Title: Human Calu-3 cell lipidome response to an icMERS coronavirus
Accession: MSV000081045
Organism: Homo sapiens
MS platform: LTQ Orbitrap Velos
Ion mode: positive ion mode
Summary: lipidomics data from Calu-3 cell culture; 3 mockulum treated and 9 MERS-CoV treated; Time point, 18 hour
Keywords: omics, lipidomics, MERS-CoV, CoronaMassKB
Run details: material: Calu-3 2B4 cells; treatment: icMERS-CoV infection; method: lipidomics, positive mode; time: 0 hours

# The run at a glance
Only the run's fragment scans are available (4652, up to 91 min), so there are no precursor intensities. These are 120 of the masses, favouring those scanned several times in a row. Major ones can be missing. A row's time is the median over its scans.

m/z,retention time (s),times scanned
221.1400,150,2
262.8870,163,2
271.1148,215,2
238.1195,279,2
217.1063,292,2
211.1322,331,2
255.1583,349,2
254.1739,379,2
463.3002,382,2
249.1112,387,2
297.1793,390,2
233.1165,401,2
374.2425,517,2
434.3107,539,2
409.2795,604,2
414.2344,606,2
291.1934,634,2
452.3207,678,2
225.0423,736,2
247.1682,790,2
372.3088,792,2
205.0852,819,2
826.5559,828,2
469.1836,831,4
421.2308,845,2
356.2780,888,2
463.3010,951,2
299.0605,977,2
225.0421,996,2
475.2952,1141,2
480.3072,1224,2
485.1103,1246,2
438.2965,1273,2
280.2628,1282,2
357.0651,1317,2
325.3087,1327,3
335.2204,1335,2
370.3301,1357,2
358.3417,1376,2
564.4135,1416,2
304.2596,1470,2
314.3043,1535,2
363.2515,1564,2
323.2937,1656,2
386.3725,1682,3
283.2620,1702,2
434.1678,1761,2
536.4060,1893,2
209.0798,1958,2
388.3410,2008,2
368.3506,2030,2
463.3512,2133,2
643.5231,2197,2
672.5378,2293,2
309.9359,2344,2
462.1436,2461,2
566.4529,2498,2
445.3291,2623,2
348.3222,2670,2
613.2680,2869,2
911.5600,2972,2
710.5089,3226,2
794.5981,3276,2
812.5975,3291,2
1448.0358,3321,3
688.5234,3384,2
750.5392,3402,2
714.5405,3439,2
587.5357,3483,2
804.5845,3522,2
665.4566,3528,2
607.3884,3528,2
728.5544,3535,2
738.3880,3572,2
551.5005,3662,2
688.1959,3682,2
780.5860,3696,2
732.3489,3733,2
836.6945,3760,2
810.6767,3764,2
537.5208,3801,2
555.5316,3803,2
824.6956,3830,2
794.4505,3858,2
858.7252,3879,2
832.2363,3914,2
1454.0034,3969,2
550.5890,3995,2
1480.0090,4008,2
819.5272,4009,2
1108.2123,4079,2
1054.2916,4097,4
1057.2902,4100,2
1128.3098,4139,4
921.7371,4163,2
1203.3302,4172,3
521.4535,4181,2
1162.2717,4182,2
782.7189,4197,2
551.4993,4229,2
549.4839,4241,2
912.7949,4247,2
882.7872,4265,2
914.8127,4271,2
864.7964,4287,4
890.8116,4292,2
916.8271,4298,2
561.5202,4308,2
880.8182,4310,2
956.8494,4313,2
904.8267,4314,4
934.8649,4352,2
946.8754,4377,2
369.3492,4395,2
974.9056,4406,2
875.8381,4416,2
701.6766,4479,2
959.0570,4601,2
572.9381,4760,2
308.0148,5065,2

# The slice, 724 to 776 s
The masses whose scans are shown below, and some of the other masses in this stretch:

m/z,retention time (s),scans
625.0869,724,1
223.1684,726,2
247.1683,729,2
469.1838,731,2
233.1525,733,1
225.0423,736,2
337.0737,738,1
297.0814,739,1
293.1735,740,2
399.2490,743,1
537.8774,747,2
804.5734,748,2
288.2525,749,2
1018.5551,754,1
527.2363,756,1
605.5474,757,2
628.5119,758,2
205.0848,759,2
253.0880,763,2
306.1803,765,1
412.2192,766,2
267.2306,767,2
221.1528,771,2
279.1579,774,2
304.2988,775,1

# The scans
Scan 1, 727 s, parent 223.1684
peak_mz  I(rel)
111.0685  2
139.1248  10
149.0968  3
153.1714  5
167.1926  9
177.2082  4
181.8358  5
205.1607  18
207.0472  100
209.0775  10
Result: Likely siloxane background ion. This scan alone may not settle the call.

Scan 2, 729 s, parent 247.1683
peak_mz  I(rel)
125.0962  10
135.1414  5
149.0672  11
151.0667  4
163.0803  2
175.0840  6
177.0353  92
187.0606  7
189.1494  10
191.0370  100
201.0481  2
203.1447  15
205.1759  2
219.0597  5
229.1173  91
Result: The ion is C16H23O2+. This scan alone may not settle the call. Some main peaks are unassigned, so the spectrum may be mixed.

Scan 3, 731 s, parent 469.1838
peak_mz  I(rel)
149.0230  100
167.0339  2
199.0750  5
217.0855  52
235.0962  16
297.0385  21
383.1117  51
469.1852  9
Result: Tentative composition C26H29O8+.
Annotated peaks: m/z 469.1852 C26H29O8+ precursor; m/z 383.1117 C21H19O7+; m/z 297.0385 C16H9O6+; m/z 235.0962 C13H15O4+; m/z 217.0855 C13H13O3+; m/z 199.0750 C13H11O2+; m/z 149.0230 C8H5O3+

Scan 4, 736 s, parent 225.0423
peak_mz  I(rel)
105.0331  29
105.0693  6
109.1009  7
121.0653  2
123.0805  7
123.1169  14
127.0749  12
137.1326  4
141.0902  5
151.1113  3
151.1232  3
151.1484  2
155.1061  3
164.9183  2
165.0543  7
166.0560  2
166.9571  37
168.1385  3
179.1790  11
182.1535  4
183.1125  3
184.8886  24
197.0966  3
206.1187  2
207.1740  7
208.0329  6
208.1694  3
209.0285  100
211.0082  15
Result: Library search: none. Formula: undetermined. Small ions: 105.0693 C8H9+.

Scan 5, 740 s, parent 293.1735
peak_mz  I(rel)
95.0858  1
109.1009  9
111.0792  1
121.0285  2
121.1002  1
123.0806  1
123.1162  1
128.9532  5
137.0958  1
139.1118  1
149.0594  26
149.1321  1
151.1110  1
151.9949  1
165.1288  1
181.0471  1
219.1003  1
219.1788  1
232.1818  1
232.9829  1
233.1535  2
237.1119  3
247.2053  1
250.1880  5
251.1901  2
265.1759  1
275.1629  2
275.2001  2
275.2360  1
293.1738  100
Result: The ion is C17H25O4+.
Annotated peaks: m/z 293.1738 C17H25O4+ precursor; m/z 275.1629 C17H23O3+; m/z 237.1119 C13H17O4+; m/z 233.1535 C15H21O2+; m/z 219.1003 C13H15O3+; m/z 151.1110 C10H15O+; m/z 149.1321 C11H17+; m/z 149.0594 C9H9O2+; m/z 123.0806 C8H11O+; m/z 121.0285 C7H5O2+; m/z 109.1009 C8H13+; m/z 95.0858 C7H11+

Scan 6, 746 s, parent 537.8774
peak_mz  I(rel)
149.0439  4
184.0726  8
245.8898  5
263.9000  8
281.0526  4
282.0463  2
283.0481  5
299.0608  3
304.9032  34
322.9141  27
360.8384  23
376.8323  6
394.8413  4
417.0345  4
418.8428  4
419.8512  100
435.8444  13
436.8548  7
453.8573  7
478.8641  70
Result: Likely inorganic or metal-containing ion.

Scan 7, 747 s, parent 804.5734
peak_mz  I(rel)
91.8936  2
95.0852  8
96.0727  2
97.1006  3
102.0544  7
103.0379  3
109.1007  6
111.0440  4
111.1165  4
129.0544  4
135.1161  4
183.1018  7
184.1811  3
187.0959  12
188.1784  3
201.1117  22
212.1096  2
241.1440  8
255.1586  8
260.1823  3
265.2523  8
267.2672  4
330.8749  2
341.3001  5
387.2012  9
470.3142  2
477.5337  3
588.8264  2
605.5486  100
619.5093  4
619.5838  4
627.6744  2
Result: Tentative composition C43H83NO10P+. This scan alone may not settle the call.
Annotated peaks: m/z 605.5486 C39H73O4+; m/z 265.2523 C18H33O+; m/z 255.1586 C14H23O4+; m/z 241.1440 C13H21O4+; m/z 201.1117 C10H17O4+; m/z 187.0959 C9H15O4+; m/z 183.1018 C10H15O3+; m/z 129.0544 C6H9O3+; m/z 109.1007 C8H13+; m/z 102.0544 C4H8NO2+; m/z 95.0852 C7H11+

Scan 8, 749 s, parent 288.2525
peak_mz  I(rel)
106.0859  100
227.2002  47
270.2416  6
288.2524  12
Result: [M+H]+ of C16H33NO3; probably Lauryl diethanolamide, CCCCCCCCCCCC(=O)N(CCO)CCO or a near isomer. Class: Fatty Acyls.
Annotated peaks: m/z 288.2524 C16H34NO3+ precursor; m/z 270.2416 C16H32NO2+; m/z 227.2002 C14H27O2+; m/z 106.0859 C4H12NO2+
Structure candidates for C16H33NO3 [M+H]+, most likely first: Lauryl diethanolamide, CCCCCCCCCCCC(=O)N(CCO)CCO, p=0.43; other, p=0.57

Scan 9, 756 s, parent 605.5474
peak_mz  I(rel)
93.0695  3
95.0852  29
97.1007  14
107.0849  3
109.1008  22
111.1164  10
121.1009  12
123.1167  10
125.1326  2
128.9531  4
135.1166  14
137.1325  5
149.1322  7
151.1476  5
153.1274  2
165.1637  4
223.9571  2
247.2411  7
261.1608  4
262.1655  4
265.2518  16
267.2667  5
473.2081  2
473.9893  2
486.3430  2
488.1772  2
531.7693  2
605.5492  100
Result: Ion C39H73O4+, likely [M+H-H2O]+ of C39H74O5; structure open. Class: Glycerolipids.
Annotated peaks: m/z 605.5492 C39H73O4+ precursor; m/z 267.2667 C18H35O+; m/z 265.2518 C18H33O+; m/z 247.2411 C18H31+; m/z 165.1637 C12H21+; m/z 153.1274 C10H17O+; m/z 151.1476 C11H19+; m/z 149.1322 C11H17+; m/z 137.1325 C10H17+; m/z 135.1166 C10H15+; m/z 125.1326 C9H17+; m/z 123.1167 C9H15+; m/z 121.1009 C9H13+; m/z 111.1164 C8H15+; m/z 109.1008 C8H13+; m/z 107.0849 C8H11+; m/z 97.1007 C7H13+; m/z 95.0852 C7H11+; m/z 93.0695 C7H9+

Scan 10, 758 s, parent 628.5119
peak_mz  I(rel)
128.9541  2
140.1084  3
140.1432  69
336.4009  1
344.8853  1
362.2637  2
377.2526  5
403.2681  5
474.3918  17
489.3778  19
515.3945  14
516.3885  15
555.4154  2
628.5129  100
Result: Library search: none. Formula candidates: C36H70NO7+, score 0.80. Under C36H70NO7+: fragments: 516.3885 C28H54NO7+, 515.3945 C29H55O7+, 489.3778 C27H53O7+, 403.2681 C21H39O7+, 377.2526 C19H37O7+, 140.1432 C9H18N+.

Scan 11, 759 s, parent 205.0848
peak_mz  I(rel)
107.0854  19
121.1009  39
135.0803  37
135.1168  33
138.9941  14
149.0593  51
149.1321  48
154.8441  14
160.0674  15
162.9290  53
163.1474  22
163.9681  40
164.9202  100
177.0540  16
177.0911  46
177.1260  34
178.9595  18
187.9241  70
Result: Tentative composition C12H13O3+. This spectrum alone may not be enough to confirm it.

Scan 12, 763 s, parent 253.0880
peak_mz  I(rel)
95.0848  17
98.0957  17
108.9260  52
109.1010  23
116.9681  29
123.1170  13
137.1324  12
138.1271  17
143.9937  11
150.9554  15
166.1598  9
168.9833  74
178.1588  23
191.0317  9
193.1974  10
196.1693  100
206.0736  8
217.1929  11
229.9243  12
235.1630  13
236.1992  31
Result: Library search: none. Formula: undetermined. Small ions: 123.1170 C9H15+, 109.1010 C8H13+, 95.0848 C7H11+.

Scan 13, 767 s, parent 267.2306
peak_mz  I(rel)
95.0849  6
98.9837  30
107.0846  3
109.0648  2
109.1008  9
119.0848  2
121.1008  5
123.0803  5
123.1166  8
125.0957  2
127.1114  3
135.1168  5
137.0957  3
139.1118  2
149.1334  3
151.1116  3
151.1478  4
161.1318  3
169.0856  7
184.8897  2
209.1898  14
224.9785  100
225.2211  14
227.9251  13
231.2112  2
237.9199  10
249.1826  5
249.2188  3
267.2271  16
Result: Ion C17H31O2+, likely [M+H]+ of C17H30O2; structure open. Some main peaks are unassigned, so the spectrum may be mixed.

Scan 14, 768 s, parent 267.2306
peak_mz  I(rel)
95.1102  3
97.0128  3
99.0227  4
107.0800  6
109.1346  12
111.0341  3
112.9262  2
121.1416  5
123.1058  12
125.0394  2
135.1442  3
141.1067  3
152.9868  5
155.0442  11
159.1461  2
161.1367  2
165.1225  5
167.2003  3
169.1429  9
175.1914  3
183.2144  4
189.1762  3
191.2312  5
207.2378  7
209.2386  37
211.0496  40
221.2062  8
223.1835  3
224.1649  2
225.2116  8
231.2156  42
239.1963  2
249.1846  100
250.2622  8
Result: Tentative composition C17H31O2+. This scan alone may not settle the call. Some main peaks are unassigned, so the spectrum may be mixed.

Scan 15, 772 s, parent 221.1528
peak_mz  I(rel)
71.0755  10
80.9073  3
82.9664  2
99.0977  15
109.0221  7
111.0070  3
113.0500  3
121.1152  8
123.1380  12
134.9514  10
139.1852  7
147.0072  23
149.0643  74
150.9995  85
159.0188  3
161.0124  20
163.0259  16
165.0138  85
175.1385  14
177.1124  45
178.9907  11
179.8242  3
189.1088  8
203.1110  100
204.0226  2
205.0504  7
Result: The ion is C14H21O2+. This scan alone may not settle the call. Some main peaks are unassigned, so the spectrum may be mixed.

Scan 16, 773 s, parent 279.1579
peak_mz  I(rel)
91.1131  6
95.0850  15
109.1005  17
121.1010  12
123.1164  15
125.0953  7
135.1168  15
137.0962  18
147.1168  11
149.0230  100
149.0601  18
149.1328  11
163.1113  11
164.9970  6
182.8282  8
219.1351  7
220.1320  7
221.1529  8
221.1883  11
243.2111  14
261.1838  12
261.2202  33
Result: Ion C16H23O4+, likely [M+H]+ of C16H22O4; structure open. Class: Benzene and substituted derivatives.
Annotated peaks: m/z 221.1529 C14H21O2+; m/z 163.1113 C11H15O+; m/z 149.1328 C11H17+; m/z 149.0601 C9H9O2+; m/z 149.0230 C8H5O3+; m/z 147.1168 C11H15+; m/z 137.0962 C9H13O+; m/z 135.1168 C10H15+; m/z 125.0953 C8H13O+; m/z 123.1164 C9H15+; m/z 121.1010 C9H13+; m/z 109.1005 C8H13+; m/z 95.0850 C7H11+
Structure candidates for C16H22O4 [M+H]+, most likely first: Dibutyl phthalate, CCCCOC(=O)c1ccccc1C(=O)OCCCC, p=0.09; Diisobutyl phthalate, CC(C)COC(=O)c1ccccc1C(=O)OCC(C)C, p=0.03; other, p=0.88

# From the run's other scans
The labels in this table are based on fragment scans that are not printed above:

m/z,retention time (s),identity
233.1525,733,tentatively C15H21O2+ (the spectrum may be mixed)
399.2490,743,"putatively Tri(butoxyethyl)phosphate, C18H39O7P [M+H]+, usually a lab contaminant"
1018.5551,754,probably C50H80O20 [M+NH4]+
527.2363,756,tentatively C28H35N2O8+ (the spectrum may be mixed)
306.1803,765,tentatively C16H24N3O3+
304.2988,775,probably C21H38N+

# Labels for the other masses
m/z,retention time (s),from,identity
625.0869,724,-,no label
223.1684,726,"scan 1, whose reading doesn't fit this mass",no label
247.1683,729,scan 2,probably C16H23O2+ (the spectrum may be mixed)
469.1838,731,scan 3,tentatively C26H29O8+
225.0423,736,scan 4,no label
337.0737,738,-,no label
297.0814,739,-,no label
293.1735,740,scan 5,C17H25O4+
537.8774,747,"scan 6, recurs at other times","probably an inorganic or metal-containing ion (perhaps background, or a peak's tail)"
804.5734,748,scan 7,tentatively C43H83NO10P+
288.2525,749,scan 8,"likely Lauryl diethanolamide or an isomer, C16H33NO3 [M+H]+, usually a lab contaminant"
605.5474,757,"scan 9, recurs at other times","probably C39H74O5 [M+H-H2O]+ (perhaps background, or a peak's tail)"
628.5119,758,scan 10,no label
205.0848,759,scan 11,tentatively C12H13O3+
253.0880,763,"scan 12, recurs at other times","no label (perhaps background, or a peak's tail)"
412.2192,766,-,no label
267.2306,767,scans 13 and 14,probably C17H30O2 [M+H]+ (the spectrum may be mixed)
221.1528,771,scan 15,probably C14H21O2+ (the spectrum may be mixed)
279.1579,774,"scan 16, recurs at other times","probably C16H22O4 [M+H]+ (perhaps background, or a peak's tail)"